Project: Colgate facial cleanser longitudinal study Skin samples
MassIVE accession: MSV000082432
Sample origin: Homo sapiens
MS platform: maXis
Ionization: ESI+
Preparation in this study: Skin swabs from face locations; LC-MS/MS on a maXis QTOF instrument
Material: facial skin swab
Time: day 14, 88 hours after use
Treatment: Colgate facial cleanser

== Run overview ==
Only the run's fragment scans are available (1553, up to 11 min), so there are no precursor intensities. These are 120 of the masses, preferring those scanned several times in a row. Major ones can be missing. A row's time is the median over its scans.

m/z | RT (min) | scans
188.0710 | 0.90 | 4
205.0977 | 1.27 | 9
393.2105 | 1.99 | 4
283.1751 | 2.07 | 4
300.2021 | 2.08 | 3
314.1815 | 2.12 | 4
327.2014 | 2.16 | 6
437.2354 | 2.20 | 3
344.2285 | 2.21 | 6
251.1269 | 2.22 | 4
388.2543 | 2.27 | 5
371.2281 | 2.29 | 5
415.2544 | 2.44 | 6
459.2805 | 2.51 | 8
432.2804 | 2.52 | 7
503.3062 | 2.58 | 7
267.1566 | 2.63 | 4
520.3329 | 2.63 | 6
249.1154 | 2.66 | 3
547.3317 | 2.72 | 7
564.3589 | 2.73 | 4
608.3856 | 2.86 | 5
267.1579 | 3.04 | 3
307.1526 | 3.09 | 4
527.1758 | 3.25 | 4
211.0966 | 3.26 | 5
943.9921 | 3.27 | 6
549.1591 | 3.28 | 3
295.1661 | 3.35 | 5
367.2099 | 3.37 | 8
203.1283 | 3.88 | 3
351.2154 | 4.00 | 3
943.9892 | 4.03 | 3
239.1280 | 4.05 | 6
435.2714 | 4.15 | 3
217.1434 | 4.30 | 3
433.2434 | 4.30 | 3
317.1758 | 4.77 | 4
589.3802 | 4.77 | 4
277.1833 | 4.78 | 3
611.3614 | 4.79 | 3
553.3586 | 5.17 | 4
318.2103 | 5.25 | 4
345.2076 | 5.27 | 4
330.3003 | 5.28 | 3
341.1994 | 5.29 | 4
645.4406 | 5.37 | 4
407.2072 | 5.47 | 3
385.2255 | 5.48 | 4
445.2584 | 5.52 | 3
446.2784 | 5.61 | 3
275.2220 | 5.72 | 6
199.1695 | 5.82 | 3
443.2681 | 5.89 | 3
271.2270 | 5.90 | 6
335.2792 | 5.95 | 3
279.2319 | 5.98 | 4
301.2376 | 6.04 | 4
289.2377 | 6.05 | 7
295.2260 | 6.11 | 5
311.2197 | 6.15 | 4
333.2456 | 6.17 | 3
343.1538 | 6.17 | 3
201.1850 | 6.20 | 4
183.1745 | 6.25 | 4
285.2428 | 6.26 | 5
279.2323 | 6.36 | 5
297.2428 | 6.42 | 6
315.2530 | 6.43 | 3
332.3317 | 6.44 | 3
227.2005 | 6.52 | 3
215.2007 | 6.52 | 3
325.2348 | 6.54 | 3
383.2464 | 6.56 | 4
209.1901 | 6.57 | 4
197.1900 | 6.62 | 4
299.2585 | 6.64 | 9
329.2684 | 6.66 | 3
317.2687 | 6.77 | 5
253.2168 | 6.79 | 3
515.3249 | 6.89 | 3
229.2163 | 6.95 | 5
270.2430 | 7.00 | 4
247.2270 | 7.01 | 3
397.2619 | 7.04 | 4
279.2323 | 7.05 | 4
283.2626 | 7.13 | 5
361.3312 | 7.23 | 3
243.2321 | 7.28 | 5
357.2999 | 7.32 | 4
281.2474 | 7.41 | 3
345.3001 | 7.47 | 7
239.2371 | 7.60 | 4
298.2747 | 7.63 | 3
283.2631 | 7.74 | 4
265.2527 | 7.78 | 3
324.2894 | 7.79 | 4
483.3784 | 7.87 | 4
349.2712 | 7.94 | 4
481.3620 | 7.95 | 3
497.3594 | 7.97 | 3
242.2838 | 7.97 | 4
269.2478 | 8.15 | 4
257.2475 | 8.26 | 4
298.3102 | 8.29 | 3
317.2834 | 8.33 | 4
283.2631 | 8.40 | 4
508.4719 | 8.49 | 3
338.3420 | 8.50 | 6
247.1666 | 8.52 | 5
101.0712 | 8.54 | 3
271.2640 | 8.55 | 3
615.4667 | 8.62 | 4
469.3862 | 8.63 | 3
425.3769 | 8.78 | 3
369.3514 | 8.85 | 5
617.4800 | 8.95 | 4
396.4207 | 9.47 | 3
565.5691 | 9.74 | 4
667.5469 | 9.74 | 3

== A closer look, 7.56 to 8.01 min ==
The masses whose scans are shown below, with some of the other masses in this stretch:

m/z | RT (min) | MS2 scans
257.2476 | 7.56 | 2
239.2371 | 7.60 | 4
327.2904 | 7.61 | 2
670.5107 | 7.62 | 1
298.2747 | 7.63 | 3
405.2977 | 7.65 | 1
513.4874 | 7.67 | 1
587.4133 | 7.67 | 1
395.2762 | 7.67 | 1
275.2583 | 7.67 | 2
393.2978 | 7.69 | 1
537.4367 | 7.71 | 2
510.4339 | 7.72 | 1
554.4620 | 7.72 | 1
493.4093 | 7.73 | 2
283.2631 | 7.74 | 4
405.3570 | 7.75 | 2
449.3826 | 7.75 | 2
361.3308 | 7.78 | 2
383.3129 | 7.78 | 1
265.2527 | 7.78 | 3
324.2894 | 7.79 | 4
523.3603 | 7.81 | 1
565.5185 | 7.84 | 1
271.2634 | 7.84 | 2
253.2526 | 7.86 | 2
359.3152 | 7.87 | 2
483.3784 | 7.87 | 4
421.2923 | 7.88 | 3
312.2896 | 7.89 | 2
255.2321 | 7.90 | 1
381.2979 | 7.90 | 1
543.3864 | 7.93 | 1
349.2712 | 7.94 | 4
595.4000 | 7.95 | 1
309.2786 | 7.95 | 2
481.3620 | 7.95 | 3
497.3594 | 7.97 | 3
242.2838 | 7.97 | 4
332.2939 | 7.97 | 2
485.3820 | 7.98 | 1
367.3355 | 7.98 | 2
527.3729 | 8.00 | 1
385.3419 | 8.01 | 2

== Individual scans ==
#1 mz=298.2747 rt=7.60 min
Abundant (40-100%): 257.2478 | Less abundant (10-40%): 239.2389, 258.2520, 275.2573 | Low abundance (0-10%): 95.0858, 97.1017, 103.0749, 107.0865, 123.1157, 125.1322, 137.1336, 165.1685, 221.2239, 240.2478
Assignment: Composition C18H36NO2+; not identified further. Confidence 0.95.
Fragment ions: 95.0858 = C7H11+ | 97.1017 = C7H13+ | 103.0749 = C5H11O2+ | 123.1157 = C9H15+ | 125.1322 = C9H17+ | 257.2478 = C16H33O2+

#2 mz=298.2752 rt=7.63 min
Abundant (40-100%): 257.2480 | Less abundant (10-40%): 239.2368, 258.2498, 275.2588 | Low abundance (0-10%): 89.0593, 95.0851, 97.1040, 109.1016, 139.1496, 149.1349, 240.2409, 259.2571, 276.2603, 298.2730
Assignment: Composition C18H36NO2+; not identified further. Confidence 0.95.
Fragment ions: 95.0851 = C7H11+ | 109.1016 = C8H13+ | 239.2368 = C16H31O+ | 257.2480 = C16H33O2+ | 298.2730 = C18H36NO2+ (precursor)

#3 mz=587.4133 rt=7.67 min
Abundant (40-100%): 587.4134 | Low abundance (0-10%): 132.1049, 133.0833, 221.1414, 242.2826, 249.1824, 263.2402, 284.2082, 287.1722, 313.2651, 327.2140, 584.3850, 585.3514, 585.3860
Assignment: Ion formula probably C30H60NaO9+. A better scan would help confirm this.

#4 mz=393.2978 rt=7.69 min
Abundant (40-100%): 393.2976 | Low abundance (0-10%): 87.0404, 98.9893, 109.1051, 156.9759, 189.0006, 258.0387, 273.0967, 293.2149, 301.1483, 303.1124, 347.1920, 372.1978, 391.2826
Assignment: Ion formula probably C24H41O4+. A better scan would help confirm this.

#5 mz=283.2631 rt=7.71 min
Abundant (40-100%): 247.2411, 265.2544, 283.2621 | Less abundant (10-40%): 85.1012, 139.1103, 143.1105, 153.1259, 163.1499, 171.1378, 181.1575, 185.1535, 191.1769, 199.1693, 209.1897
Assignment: Composition C18H35O2+; not identified further. Confidence 1.00.
Fragment ions: 85.1012 = C6H13+ | 139.1103 = C9H15O+ | 153.1259 = C10H17O+ | 171.1378 = C10H19O2+ | 181.1575 = C12H21O+ | 185.1535 = C11H21O2+ | 199.1693 = C12H23O2+ | 209.1897 = C14H25O+ | 247.2411 = C18H31+ | 265.2544 = C18H33O+ | 283.2621 = C18H35O2+ (precursor)

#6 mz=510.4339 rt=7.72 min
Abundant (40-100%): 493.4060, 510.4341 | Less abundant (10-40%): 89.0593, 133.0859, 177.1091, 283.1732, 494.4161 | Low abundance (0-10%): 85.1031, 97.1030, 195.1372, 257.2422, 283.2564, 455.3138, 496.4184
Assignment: Ion formula probably C27H60NO7+. Another ion of the same compound would help confirm this. Confidence 0.64.
Fragment ions: 195.1372 = C12H19O2+ | 283.1732 = C12H27O7+ | 493.4060 = C27H57O7+ | 510.4341 = C27H60NO7+ (precursor)

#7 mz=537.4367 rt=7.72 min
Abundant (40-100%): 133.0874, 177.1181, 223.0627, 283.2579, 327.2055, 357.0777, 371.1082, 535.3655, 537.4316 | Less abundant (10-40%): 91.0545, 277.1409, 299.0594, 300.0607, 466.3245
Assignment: Composition C29H61O8+; not identified further. A better scan would help confirm this. Some main peaks are unassigned, so the spectrum may be mixed.

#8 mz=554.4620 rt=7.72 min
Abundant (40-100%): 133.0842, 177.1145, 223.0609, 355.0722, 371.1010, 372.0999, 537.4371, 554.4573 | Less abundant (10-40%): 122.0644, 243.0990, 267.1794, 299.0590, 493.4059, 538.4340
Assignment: Neutral losses: NH3 to 537.4371. No confident formula. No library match.

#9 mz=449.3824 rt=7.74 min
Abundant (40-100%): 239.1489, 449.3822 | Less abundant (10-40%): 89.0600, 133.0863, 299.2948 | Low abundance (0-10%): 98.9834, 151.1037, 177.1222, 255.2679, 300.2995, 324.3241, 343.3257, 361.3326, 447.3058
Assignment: Likely formula C25H52O6 ([M+H]+, ion C25H53O6+). Confidence 0.83.
Possible structures for C25H52O6 [M+H]+ (probability): CCCCCCCCCCCCCCCOCCOCCOCCOCCOCCO, p=20% | CCCCCCCCOCCOCCOCCOCCOCCOCCCCCCC, p=3% | none of these, p=77%
Fragment ions: 239.1489 = C10H23O6+ | 255.2679 = C17H35O+ | 299.2948 = C19H39O2+ | 361.3326 = C21H45O4+ | 449.3822 = C25H53O6+ (precursor)

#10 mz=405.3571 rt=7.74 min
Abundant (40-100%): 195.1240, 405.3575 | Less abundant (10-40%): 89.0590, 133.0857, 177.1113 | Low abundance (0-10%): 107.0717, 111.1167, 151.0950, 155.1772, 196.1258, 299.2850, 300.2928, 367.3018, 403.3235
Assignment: Composition C23H49O5+; not identified further. Confidence 0.95. Likely class: Organooxygen compounds. May be an in-source fragment.
Fragment ions: 111.1167 = C8H15+ | 151.0950 = C6H15O4+ | 195.1240 = C8H19O5+ | 405.3575 = C23H49O5+ (precursor)

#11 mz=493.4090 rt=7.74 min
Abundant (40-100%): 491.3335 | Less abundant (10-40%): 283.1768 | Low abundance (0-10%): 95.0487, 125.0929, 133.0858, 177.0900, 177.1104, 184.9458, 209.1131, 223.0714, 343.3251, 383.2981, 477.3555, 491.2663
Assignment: Composition C27H57O7+; not identified further. A better scan would help confirm this. Some main peaks are unassigned, so the spectrum may be mixed.

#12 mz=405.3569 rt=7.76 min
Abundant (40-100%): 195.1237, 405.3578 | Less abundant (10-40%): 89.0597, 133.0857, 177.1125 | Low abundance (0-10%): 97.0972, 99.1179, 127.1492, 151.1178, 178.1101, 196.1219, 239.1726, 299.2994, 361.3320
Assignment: Composition C23H49O5+; not identified further. Confidence 0.95. Likely class: Organooxygen compounds. May be an in-source fragment.
Fragment ions: 99.1179 = C7H15+ | 127.1492 = C9H19+ | 195.1237 = C8H19O5+ | 361.3320 = C21H45O4+ | 405.3578 = C23H49O5+ (precursor)

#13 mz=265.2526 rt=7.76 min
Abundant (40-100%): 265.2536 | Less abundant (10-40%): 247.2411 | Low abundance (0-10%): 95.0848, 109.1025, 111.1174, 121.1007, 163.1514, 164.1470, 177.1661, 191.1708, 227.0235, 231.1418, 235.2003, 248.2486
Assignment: Composition C18H33O+; not identified further. Confidence 1.00.
Fragment ions: 95.0848 = C7H11+ | 111.1174 = C8H15+ | 121.1007 = C9H13+ | 247.2411 = C18H31+ | 265.2536 = C18H33O+ (precursor)

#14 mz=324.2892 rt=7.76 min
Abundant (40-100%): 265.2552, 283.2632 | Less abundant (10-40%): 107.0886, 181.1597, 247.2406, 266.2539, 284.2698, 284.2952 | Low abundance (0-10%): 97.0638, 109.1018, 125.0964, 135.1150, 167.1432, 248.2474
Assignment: Composition C20H38NO2+; not identified further. Confidence 0.96.
Fragment ions: 97.0638 = C6H9O+ | 109.1018 = C8H13+ | 125.0964 = C8H13O+ | 167.1432 = C11H19O+ | 181.1597 = C12H21O+ | 247.2406 = C18H31+ | 283.2632 = C18H35O2+

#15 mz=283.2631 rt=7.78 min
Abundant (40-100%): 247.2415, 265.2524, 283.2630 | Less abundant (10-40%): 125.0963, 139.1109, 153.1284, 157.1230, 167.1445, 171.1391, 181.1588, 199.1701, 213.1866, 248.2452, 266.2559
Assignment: Composition C18H35O2+; not identified further. Confidence 1.00.
Fragment ions: 125.0963 = C8H13O+ | 139.1109 = C9H15O+ | 153.1284 = C10H17O+ | 157.1230 = C9H17O2+ | 171.1391 = C10H19O2+ | 181.1588 = C12H21O+ | 199.1701 = C12H23O2+ | 247.2415 = C18H31+ | 265.2524 = C18H33O+ | 283.2630 = C18H35O2+ (precursor)

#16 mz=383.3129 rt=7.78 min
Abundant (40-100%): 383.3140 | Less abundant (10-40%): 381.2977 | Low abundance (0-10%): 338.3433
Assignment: Ion formula probably C23H43O4+. A better scan would help confirm this.

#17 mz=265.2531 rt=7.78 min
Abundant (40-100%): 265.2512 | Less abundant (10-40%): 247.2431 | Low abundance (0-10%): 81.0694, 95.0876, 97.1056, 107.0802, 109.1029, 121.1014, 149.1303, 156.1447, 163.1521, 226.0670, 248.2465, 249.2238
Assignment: Composition C18H33O+; not identified further. A better scan would help confirm this.

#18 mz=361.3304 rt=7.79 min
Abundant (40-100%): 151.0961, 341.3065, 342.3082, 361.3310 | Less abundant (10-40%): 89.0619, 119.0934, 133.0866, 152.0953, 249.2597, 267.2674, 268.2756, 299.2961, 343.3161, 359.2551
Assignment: Ion formula probably C21H45O4+.

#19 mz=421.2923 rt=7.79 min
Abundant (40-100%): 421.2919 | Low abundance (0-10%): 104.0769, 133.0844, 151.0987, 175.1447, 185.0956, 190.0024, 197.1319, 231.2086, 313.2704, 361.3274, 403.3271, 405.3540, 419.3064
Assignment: Ion formula probably C23H42NaO5+. Another ion of the same compound would help confirm this.

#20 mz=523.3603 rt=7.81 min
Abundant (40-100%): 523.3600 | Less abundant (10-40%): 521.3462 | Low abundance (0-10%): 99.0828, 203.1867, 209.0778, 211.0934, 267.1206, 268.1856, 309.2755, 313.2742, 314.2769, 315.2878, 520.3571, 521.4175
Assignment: Ion formula probably C28H52NaO7+. Confidence 0.58.
Fragment ions: 209.0778 = C9H14NaO4+ | 211.0934 = C9H16NaO4+ | 309.2755 = C18H38NaO2+ | 313.2742 = C19H37O3+ | 315.2878 = C19H39O3+ | 523.3600 = C28H52NaO7+ (precursor)

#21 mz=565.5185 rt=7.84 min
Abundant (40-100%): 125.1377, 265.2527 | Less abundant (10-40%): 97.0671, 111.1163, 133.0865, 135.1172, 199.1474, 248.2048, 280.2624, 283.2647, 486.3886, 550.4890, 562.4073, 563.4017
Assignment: Ion formula probably C36H69O4+. Some main peaks are unassigned, so the spectrum may be mixed.

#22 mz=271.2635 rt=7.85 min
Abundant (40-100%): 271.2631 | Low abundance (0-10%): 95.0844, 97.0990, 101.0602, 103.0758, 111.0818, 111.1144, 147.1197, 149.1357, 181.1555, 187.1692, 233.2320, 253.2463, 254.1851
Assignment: Ion formula probably C17H35O2+.

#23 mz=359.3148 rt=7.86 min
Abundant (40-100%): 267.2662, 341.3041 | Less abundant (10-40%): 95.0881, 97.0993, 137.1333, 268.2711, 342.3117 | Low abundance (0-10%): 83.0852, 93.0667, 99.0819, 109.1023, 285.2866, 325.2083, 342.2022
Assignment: A weak lead: MG 18:0, C21H42O4, [M+H]+. Confidence 0.66.
Fragment ions: 83.0852 = C6H11+ | 109.1023 = C8H13+ | 137.1333 = C10H17+ | 267.2662 = C18H35O+ | 341.3041 = C21H41O3+

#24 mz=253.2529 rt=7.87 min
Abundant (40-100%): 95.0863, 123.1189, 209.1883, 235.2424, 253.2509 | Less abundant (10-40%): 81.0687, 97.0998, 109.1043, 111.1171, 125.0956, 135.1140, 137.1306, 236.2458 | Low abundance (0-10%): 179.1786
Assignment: Composition C17H33O+; not identified further. Confidence 1.00.
Fragment ions: 81.0687 = C6H9+ | 95.0863 = C7H11+ | 97.0998 = C7H13+ | 111.1171 = C8H15+ | 125.0956 = C8H13O+ | 179.1786 = C13H23+ | 209.1883 = C14H25O+ | 235.2424 = C17H31+ | 253.2509 = C17H33O+ (precursor)

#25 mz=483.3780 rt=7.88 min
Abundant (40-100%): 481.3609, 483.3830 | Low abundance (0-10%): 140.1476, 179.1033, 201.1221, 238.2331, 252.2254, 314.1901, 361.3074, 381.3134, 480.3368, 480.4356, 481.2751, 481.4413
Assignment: Ion formula probably C30H52NaO3+. A better scan would help confirm this.

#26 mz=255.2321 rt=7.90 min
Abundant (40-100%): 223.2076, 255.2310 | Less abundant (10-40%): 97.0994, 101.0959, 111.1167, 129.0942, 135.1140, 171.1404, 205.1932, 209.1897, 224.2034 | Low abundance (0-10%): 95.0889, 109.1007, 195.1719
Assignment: Likely formula C16H30O2 ([M+H]+, ion C16H31O2+).

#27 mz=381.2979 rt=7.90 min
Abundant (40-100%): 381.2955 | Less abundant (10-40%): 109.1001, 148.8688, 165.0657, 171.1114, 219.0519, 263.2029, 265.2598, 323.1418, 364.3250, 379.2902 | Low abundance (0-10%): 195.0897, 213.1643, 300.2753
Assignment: Appears at about the same time as scan 23, and the two masses fit one molecule, C21H42O4, as [M+H]+ there and [M+Na]+ here. That would make the ion C21H42NaO4+.

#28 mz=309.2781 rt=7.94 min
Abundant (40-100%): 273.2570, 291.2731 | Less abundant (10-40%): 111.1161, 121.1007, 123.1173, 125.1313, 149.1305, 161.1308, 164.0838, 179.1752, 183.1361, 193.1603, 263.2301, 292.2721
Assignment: Composition C20H37O2+; not identified further. Some main peaks are unassigned, so the spectrum may be mixed.

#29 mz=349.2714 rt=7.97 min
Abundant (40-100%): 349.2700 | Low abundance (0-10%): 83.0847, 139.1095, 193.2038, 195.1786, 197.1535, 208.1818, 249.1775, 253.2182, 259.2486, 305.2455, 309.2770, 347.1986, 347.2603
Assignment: Ion formula probably C22H37O3+. A better scan would help confirm this.

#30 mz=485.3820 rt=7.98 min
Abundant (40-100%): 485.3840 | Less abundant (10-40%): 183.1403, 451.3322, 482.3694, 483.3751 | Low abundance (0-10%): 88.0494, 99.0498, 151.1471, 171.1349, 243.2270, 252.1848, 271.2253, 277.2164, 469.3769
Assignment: Composition C26H54NaO6+; not identified further. Another ion of the same compound would help confirm this.

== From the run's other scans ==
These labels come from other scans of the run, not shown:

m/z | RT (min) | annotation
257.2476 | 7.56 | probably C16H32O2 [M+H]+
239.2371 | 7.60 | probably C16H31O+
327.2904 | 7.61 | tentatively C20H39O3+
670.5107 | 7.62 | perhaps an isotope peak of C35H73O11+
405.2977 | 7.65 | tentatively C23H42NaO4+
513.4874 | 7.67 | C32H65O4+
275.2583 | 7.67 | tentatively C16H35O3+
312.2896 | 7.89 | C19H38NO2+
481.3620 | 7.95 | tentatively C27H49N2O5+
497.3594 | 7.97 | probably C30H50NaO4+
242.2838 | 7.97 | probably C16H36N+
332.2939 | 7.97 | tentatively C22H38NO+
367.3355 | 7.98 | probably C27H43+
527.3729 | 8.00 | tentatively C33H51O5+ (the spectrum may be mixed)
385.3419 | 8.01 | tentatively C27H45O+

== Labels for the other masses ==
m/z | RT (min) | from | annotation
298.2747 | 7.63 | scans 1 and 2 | C18H36NO2+
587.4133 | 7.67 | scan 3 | tentatively C30H60NaO9+
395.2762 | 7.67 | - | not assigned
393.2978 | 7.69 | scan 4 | tentatively C24H41O4+
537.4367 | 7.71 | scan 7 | probably C29H61O8+ (the spectrum may be mixed), in a PEG-type series, so probably a contaminant
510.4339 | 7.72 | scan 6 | tentatively C27H60NO7+
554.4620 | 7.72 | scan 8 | not assigned
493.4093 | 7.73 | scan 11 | probably C27H57O7+ (the spectrum may be mixed), in a PEG-type series, so probably a contaminant
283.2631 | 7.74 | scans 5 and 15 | C18H35O2+
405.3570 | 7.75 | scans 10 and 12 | C23H49O5+, in a PEG-type series, so probably a contaminant
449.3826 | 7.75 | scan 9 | probably C25H52O6 [M+H]+, in a PEG-type series, so probably a contaminant
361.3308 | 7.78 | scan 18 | tentatively C21H45O4+, in a PEG-type series, so probably a contaminant
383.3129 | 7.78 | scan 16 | tentatively C23H43O4+
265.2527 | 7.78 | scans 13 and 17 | C18H33O+
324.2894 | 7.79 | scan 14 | C20H38NO2+
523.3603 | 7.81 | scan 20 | tentatively C28H52NaO7+
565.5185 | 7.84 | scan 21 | tentatively C36H69O4+ (the spectrum may be mixed)
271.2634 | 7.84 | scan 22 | tentatively C17H35O2+
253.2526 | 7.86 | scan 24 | C17H33O+
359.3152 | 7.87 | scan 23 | tentatively MG 18:0, C21H42O4 [M+H]+
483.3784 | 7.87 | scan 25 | tentatively C30H52NaO3+
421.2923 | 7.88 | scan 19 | tentatively C23H42NaO5+
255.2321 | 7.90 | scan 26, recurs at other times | probably C16H30O2 [M+H]+ (perhaps background, or a peak's tail)
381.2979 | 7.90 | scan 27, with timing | probably [M+Na]+ of the molecule that gives 359.3152 (tentatively MG 18:0)
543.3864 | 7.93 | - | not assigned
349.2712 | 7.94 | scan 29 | tentatively C22H37O3+
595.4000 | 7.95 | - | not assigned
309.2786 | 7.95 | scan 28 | probably C20H37O2+ (the spectrum may be mixed)
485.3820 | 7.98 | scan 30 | probably C26H54NaO6+

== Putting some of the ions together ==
- At 7.87 min, 2 masses probably come from one molecule, tentatively MG 18:0 (C21H42O4): 359.3152 [M+H]+ and 381.2979 [M+Na]+.